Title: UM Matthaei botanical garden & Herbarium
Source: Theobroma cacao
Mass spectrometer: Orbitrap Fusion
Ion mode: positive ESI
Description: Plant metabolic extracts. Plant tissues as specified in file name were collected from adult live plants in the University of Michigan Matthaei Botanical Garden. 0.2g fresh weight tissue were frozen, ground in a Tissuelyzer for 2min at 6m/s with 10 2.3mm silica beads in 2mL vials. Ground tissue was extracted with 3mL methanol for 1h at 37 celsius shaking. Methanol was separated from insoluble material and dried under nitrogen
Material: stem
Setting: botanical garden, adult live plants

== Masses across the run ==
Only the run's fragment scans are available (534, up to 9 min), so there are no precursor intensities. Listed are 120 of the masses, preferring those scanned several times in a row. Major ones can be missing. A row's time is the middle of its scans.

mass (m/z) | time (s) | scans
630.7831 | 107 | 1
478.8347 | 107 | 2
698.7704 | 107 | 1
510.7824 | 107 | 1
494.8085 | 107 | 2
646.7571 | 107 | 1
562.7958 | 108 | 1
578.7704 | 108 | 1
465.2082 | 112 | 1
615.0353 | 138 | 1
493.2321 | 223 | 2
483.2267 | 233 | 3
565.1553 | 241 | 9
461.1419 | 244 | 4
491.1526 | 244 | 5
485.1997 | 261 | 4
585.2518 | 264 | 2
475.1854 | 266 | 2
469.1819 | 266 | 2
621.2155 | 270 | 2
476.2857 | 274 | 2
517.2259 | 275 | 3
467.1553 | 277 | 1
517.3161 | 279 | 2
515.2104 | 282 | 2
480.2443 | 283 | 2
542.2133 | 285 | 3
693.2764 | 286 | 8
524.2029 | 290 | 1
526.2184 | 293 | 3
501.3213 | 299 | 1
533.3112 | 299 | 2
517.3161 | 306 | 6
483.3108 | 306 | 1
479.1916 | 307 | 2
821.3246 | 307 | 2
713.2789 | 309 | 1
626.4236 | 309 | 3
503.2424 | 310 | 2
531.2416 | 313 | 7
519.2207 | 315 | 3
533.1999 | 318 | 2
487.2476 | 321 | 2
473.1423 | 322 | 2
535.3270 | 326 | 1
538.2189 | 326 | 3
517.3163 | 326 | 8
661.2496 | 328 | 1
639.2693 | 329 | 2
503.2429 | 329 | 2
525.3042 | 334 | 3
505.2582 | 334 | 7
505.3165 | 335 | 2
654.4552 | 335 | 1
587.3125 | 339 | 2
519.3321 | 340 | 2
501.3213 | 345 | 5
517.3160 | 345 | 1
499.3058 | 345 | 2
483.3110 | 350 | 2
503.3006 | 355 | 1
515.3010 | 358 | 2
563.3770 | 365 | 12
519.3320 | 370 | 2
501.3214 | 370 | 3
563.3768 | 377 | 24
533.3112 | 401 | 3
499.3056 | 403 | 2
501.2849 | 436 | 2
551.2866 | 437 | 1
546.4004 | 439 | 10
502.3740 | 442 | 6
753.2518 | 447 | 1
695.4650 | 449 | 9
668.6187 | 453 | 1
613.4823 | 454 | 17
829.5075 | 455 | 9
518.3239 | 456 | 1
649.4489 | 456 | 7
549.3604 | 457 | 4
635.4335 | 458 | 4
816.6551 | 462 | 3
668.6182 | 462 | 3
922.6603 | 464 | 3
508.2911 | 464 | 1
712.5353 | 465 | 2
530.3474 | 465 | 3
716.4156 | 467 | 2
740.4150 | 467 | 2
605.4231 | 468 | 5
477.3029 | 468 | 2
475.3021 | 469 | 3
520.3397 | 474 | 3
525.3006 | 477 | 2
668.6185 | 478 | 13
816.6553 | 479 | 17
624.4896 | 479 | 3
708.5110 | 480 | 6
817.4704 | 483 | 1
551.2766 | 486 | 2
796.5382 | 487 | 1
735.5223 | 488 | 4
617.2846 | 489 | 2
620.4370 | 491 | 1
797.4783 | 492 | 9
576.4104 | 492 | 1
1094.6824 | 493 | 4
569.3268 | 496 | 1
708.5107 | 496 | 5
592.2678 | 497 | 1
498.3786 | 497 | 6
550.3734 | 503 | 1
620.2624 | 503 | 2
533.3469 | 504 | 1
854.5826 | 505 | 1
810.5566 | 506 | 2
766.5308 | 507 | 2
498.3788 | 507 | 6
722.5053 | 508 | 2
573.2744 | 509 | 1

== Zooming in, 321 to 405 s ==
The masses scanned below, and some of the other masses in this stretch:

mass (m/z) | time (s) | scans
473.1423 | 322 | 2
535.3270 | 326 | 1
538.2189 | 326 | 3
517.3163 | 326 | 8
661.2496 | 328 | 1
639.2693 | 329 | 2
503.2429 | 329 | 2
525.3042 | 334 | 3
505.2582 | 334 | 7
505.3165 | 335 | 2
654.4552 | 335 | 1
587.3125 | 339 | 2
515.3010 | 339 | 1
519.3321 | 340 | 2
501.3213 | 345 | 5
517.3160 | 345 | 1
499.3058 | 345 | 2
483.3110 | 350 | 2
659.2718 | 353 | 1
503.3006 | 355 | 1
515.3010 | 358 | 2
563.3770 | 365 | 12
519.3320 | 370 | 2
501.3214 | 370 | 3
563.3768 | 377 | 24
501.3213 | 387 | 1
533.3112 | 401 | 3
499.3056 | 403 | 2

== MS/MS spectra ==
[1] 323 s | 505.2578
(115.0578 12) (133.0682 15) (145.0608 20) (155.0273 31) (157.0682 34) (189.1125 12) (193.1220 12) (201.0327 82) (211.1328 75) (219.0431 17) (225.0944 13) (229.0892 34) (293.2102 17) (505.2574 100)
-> Low-mass fragments fit 145.0608 C5H9N2O3+. Tentative formulas, best first: C23H41N2O8S+, score 0.22.

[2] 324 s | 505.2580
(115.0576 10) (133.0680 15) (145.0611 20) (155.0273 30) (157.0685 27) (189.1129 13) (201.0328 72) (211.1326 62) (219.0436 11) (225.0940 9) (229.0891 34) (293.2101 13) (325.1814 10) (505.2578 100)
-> Low-mass fragments fit 145.0611 C5H9N2O3+. Tentative formulas, best first: C23H41N2O8S+, score 0.19.

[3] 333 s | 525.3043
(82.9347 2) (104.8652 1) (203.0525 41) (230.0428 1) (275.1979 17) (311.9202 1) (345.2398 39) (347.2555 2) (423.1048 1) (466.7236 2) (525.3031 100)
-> Ion C26H46NaO9+, likely [M+Na]+ of C26H46O9; structure open.
Peaks:
- 525.3031: precursor
- 347.2555: C20H36NaO3+
- 345.2398: C20H34NaO3+
- 275.1979: C16H28NaO2+
- 203.0525: C6H12NaO6+

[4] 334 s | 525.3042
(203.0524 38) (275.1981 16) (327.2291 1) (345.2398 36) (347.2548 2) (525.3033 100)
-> Ion C26H46NaO9+, likely [M+Na]+ of C26H46O9; structure open. Likely class: Prenol lipids.
Peaks:
- 525.3033: precursor
- 347.2548: C20H36NaO3+
- 345.2398: C20H34NaO3+
- 275.1981: C16H28NaO2+
- 203.0524: C6H12NaO6+

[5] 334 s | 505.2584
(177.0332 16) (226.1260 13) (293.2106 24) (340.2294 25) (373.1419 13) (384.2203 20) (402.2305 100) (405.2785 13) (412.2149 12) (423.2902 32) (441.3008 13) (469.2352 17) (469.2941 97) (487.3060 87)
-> No annotation.

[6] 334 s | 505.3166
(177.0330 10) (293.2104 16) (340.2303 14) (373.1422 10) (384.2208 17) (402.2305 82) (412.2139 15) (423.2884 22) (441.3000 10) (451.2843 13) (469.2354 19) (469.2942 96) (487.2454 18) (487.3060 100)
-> Best ion formula, uncertain: C29H45O7+.
Peaks:
- 487.3060: C29H43O6+ (H2O lost)
- 469.2942: C29H41O5+ (2 H2O lost)
- 451.2843: C29H39O4+ (3 H2O lost)
- 441.3000: C28H41O4+ (CH2O2 + H2O lost)
- 423.2884: C28H39O3+
- 293.2104: C18H29O3+

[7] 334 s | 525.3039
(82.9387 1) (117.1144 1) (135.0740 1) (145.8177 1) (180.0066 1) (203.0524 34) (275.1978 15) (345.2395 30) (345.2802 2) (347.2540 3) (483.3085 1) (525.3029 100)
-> Ion C26H46NaO9+, likely [M+Na]+ of C26H46O9; structure open.
Peaks:
- 525.3029: precursor
- 345.2802: C23H37O2+
- 345.2395: C20H34NaO3+
- 275.1978: C16H28NaO2+
- 203.0524: C6H12NaO6+

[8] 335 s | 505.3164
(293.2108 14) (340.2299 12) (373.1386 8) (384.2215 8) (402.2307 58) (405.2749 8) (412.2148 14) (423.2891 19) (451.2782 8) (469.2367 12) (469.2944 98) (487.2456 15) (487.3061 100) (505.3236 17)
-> Best ion formula, uncertain: C29H45O7+.
Peaks:
- 487.3061: C29H43O6+ (H2O lost)
- 469.2944: C29H41O5+ (2 H2O lost)
- 423.2891: C28H39O3+
- 293.2108: C18H29O3+

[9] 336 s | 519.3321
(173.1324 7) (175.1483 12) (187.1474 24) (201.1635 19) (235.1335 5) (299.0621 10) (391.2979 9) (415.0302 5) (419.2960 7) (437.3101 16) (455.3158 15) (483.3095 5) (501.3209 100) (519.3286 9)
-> Likely CC1(C)CCC2(C(=O)O)CCC3(C)C(=CCC4C5(C)CC(O)C(O)C(C)(C(=O)O)C5CCC43C)C2C1O or a close isomer (C30H46O7, [M+H]+).
Peaks:
- 519.3286: precursor
- 501.3209: C30H45O6+ (H2O lost)
- 483.3095: C30H43O5+ (2 H2O lost)
- 455.3158: C29H43O4+ (CH2O2 + H2O lost)
- 419.2960: C29H39O2+
- 391.2979: C28H39O+
- 235.1335: C14H19O3+
- 201.1635: C15H21+
- 187.1474: C14H19+
- 175.1483: C13H19+
- 173.1324: C13H17+
Ranked candidates for C30H46O7 [M+H]+:
- 0.15 CC1(C)CCC2(C(=O)O)CCC3(C)C(=CCC4C5(C)CC(O)C(O)C(C)(C(=O)O)C5CCC43C)C2C1O
- 0.05 Corosin, CC1CCC2(C(=O)O)CCC3(C)C(=CCC4C5(C)CC(O)C(O)C(C)(C(=O)O)C5CCC43C)C2C1(C)O
- 0.05 Presenegenin, CC1(C)CCC2(C(=O)O)CCC3(CO)C(=CCC4C5(C)CC(O)C(O)C(C)(C(=O)O)C5CCC43C)C2C1
- 0.03 CC1(C)CCC2(C(=O)O)CCC3(C)C(=CCC4C5(C)CC(O)C(O)C(C)(OC=O)C5CCC43C)C2C1O
- 0.03 jaligonic acid, CC1(C(=O)O)CCC2(C(=O)O)CCC3(C)C(=CCC4C5(C)CC(O)C(O)C(C)(CO)C5CCC43C)C2C1
- 0.69 none of these

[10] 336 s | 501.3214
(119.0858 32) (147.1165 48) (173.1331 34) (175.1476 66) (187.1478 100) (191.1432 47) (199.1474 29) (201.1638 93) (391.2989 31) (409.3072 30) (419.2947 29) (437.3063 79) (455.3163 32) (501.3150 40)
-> Composition C30H45O6+; not identified further.
Peaks:
- 455.3163: C29H43O4+ (CH2O2 lost)
- 437.3063: C29H41O3+ (CH2O2 + H2O lost)
- 419.2947: C29H39O2+
- 391.2989: C28H39O+
- 201.1638: C15H21+
- 199.1474: C15H19+
- 191.1432: C13H19O+
- 187.1478: C14H19+
- 175.1476: C13H19+
- 173.1331: C13H17+
- 147.1165: C11H15+
- 119.0858: C9H11+

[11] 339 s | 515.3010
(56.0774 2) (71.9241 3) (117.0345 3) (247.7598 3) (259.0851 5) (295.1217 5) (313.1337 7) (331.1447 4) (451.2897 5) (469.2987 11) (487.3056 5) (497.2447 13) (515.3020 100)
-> Composition C30H43O7+; not identified further. This scan alone may not settle the call.

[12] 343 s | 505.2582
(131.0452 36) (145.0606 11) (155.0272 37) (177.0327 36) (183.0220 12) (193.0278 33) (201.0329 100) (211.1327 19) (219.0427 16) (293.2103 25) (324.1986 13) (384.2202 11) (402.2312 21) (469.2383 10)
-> Losses from the precursor: 2 H2O to 469.2383. Low-mass fragments fit 145.0606 C5H9N2O3+. Tentative formulas, best first: C23H41N2O8S+, score 0.19.

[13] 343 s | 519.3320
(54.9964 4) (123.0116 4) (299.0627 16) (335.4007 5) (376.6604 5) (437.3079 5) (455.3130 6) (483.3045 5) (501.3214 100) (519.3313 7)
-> Best ion formula, uncertain: C30H47O7+.
Peaks:
- 519.3313: precursor
- 501.3214: C30H45O6+ (H2O lost)

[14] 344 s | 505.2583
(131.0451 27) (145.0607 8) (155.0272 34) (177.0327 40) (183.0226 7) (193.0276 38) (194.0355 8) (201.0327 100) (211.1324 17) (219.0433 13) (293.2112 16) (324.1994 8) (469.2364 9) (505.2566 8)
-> Low-mass fragments fit 145.0607 C5H9N2O3+. Tentative formulas, best first: C23H41N2O8S+, score 0.18.

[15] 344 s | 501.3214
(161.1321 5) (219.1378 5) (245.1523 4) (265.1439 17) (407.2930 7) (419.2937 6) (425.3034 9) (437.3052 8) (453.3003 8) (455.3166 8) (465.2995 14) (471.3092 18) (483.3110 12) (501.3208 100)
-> Composition C30H45O6+; not identified further.
Peaks:
- 501.3208: precursor
- 483.3110: C30H43O5+ (H2O lost)
- 471.3092: C29H43O5+ (CH2O lost)
- 465.2995: C30H41O4+ (2 H2O lost)
- 455.3166: C29H43O4+ (CH2O2 lost)
- 453.3003: C29H41O4+ (CH4O2 lost)
- 437.3052: C29H41O3+ (CH2O2 + H2O lost)
- 425.3034: C28H41O3+ (C2H4O3 lost)
- 419.2937: C29H39O2+
- 407.2930: C28H39O2+ (C2H6O4 lost)
- 265.1439: C15H21O4+
- 219.1378: C14H19O2+
- 161.1321: C12H17+

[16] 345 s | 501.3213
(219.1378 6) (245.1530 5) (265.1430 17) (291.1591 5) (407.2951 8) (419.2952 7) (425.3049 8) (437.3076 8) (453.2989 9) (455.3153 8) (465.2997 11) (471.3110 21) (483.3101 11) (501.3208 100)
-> Composition C30H45O6+; not identified further.
Peaks:
- 501.3208: precursor
- 483.3101: C30H43O5+ (H2O lost)
- 471.3110: C29H43O5+ (CH2O lost)
- 465.2997: C30H41O4+ (2 H2O lost)
- 455.3153: C29H43O4+ (CH2O2 lost)
- 453.2989: C29H41O4+ (CH4O2 lost)
- 437.3076: C29H41O3+ (CH2O2 + H2O lost)
- 425.3049: C28H41O3+ (C2H4O3 lost)
- 419.2952: C29H39O2+
- 407.2951: C28H39O2+ (C2H6O4 lost)
- 291.1591: C17H23O4+
- 265.1430: C15H21O4+
- 245.1530: C16H21O2+
- 219.1378: C14H19O2+

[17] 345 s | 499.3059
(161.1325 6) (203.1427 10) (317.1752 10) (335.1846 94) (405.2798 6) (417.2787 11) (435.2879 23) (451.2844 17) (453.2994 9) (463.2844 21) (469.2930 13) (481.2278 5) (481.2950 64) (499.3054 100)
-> Composition C30H43O6+; not identified further.
Peaks:
- 499.3054: precursor
- 481.2950: C30H41O5+ (H2O lost)
- 469.2930: C29H41O5+ (CH2O lost)
- 463.2844: C30H39O4+ (2 H2O lost)
- 453.2994: C29H41O4+ (CH2O2 lost)
- 451.2844: C29H39O4+ (CH4O2 lost)
- 435.2879: C29H39O3+ (CH2O2 + H2O lost)
- 417.2787: C29H37O2+
- 405.2798: C28H37O2+ (C2H6O4 lost)
- 335.1846: C19H27O5+
- 317.1752: C19H25O4+
- 203.1427: C14H19O+
- 161.1325: C12H17+

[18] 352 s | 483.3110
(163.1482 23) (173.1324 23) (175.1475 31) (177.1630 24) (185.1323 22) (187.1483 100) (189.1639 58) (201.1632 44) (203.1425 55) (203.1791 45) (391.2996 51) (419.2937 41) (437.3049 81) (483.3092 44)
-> Composition C30H43O5+; not identified further. Likely class: Prenol lipids.
Peaks:
- 483.3092: precursor
- 437.3049: C29H41O3+ (CH2O2 lost)
- 419.2937: C29H39O2+ (CH2O2 + H2O lost)
- 391.2996: C28H39O+ (C2H4O4 lost)
- 203.1791: C15H23+
- 203.1425: C14H19O+
- 201.1632: C15H21+
- 189.1639: C14H21+
- 187.1483: C14H19+
- 185.1323: C14H17+
- 177.1630: C13H21+
- 175.1475: C13H19+
- 173.1324: C13H17+
- 163.1482: C12H19+

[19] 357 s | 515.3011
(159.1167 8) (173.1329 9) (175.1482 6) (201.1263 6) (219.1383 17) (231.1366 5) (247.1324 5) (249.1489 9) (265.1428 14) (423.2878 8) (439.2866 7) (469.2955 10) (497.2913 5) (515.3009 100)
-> Ion C30H43O7+, likely [M+H]+ of C30H42O7; structure open.
Peaks:
- 515.3009: precursor
- 497.2913: C30H41O6+ (H2O lost)
- 469.2955: C29H41O5+ (CH2O2 lost)
- 439.2866: C28H39O4+ (C2H4O3 lost)
- 423.2878: C28H39O3+ (C2H4O4 lost)
- 265.1428: C15H21O4+
- 249.1489: C15H21O3+
- 247.1324: C15H19O3+
- 219.1383: C14H19O2+
- 175.1482: C13H19+
- 173.1329: C13H17+
- 159.1167: C12H15+

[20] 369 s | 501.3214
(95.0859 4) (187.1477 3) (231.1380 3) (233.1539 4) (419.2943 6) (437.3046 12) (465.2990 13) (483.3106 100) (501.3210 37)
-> Composition C30H45O6+; not identified further.
Peaks:
- 501.3210: precursor
- 483.3106: C30H43O5+ (H2O lost)
- 465.2990: C30H41O4+ (2 H2O lost)
- 437.3046: C29H41O3+ (CH2O2 + H2O lost)
- 419.2943: C29H39O2+

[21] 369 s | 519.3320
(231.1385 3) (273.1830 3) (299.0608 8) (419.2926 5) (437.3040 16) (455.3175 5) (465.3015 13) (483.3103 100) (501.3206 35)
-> Composition C30H47O7+; not identified further.
Peaks:
- 501.3206: C30H45O6+ (H2O lost)
- 483.3103: C30H43O5+ (2 H2O lost)
- 465.3015: C30H41O4+ (3 H2O lost)
- 455.3175: C29H43O4+ (CH2O2 + H2O lost)
- 437.3040: C29H41O3+

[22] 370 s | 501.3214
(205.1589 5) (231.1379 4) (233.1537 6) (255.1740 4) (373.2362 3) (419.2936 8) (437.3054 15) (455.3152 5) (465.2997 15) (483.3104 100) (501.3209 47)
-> Composition C30H45O6+; not identified further.
Peaks:
- 501.3209: precursor
- 483.3104: C30H43O5+ (H2O lost)
- 465.2997: C30H41O4+ (2 H2O lost)
- 455.3152: C29H43O4+ (CH2O2 lost)
- 437.3054: C29H41O3+ (CH2O2 + H2O lost)
- 419.2936: C29H39O2+
- 233.1537: C15H21O2+
- 231.1379: C15H19O2+
- 205.1589: C14H21O+

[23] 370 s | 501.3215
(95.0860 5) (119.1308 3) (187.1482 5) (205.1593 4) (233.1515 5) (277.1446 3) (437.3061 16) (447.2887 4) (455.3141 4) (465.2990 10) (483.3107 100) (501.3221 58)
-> Composition C30H45O6+; not identified further.
Peaks:
- 501.3221: precursor
- 483.3107: C30H43O5+ (H2O lost)
- 465.2990: C30H41O4+ (2 H2O lost)
- 455.3141: C29H43O4+ (CH2O2 lost)
- 447.2887: C30H39O3+ (3 H2O lost)
- 437.3061: C29H41O3+ (CH2O2 + H2O lost)
- 187.1482: C14H19+
- 95.0860: C7H11+

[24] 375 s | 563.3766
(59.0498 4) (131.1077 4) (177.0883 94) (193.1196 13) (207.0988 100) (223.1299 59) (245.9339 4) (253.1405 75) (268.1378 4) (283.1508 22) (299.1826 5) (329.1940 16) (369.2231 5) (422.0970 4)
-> Tentative formulas, best first: C27H56NaO10+, score 0.26.

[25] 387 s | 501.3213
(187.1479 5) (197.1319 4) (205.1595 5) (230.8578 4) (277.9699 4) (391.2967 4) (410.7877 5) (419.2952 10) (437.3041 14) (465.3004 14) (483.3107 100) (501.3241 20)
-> Composition C30H45O6+; not identified further.
Peaks:
- 501.3241: precursor
- 483.3107: C30H43O5+ (H2O lost)
- 465.3004: C30H41O4+ (2 H2O lost)
- 437.3041: C29H41O3+ (CH2O2 + H2O lost)
- 419.2952: C29H39O2+
- 205.1595: C14H21O+
- 197.1319: C15H17+
- 187.1479: C14H19+

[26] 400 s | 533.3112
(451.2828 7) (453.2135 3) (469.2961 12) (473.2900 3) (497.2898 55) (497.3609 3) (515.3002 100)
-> Ion C30H45O8+, likely [M+H]+ of C30H44O8; structure open.
Peaks:
- 515.3002: C30H43O7+ (H2O lost)
- 497.2898: C30H41O6+ (2 H2O lost)
- 469.2961: C29H41O5+ (CH2O2 + H2O lost)
- 451.2828: C29H39O4+

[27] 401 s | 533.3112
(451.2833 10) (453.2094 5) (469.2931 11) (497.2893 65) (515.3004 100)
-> Ion C30H45O8+, likely [M+H]+ of C30H44O8; structure open.
Peaks:
- 515.3004: C30H43O7+ (H2O lost)
- 497.2893: C30H41O6+ (2 H2O lost)
- 469.2931: C29H41O5+ (CH2O2 + H2O lost)
- 451.2833: C29H39O4+

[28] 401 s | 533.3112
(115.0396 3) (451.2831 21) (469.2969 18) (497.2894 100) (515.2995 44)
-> Composition C30H45O8+; not identified further.
Peaks:
- 515.2995: C30H43O7+ (H2O lost)
- 497.2894: C30H41O6+ (2 H2O lost)
- 469.2969: C29H41O5+ (CH2O2 + H2O lost)
- 451.2831: C29H39O4+

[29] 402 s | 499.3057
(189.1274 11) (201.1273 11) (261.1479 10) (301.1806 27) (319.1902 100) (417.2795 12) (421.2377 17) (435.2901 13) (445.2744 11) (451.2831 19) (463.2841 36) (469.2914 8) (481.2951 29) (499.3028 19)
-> Composition C30H43O6+; not identified further.
Peaks:
- 499.3028: precursor
- 481.2951: C30H41O5+ (H2O lost)
- 463.2841: C30H39O4+ (2 H2O lost)
- 451.2831: C29H39O4+ (CH4O2 lost)
- 445.2744: C30H37O3+ (3 H2O lost)
- 435.2901: C29H39O3+ (CH2O2 + H2O lost)
- 421.2377: C27H33O4+
- 417.2795: C29H37O2+
- 319.1902: C19H27O4+
- 301.1806: C19H25O3+
- 261.1479: C16H21O3+
- 201.1273: C14H17O+
- 189.1274: C13H17O+

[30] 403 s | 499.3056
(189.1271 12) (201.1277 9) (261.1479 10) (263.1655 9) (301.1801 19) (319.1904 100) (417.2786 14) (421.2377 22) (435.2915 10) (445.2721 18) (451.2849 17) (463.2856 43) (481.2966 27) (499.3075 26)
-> Composition C30H43O6+; not identified further.
Peaks:
- 499.3075: precursor
- 481.2966: C30H41O5+ (H2O lost)
- 463.2856: C30H39O4+ (2 H2O lost)
- 451.2849: C29H39O4+ (CH4O2 lost)
- 445.2721: C30H37O3+ (3 H2O lost)
- 435.2915: C29H39O3+ (CH2O2 + H2O lost)
- 421.2377: C27H33O4+
- 417.2786: C29H37O2+
- 319.1904: C19H27O4+
- 301.1801: C19H25O3+
- 263.1655: C16H23O3+
- 261.1479: C16H21O3+
- 201.1277: C14H17O+
- 189.1271: C13H17O+

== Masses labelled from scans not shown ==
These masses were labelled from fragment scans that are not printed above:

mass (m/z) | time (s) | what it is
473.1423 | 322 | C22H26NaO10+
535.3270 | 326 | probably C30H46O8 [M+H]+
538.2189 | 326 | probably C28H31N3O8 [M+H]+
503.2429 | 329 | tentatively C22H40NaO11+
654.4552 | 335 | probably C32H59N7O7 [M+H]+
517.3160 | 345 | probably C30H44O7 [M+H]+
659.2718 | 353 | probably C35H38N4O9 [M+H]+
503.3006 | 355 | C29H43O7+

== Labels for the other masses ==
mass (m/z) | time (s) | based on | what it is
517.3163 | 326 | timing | probably [M+H-H2O]+ of the molecule that gives 535.3270 (C30H46O8)
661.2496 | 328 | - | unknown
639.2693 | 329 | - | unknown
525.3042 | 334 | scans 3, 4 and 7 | probably C26H46O9 [M+Na]+
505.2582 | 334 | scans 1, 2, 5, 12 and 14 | unknown
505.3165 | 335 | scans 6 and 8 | tentatively C29H45O7+
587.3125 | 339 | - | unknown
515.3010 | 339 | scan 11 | probably C30H43O7+
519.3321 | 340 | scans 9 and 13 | likely CC1(C)CCC2(C(=O)O)CCC3(C)C(=CCC4C5(C)CC(O)C(O)C(C)(C(=O)O)C5CCC43C)C2C1O or an isomer, C30H46O7 [M+H]+
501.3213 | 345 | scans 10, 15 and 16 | C30H45O6+
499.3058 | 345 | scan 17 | C30H43O6+
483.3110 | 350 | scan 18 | C30H43O5+
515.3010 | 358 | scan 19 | probably C30H42O7 [M+H]+
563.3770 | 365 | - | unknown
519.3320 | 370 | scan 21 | C30H47O7+
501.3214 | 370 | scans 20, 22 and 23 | C30H45O6+
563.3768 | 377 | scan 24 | unknown
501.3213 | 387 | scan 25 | C30H45O6+
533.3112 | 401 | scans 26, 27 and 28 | probably C30H44O8 [M+H]+
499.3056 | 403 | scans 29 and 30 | C30H43O6+

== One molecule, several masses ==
- At 326 s, 2 masses probably come from one molecule, C30H46O8: 535.3270 [M+H]+ and 517.3163 [M+H-H2O]+.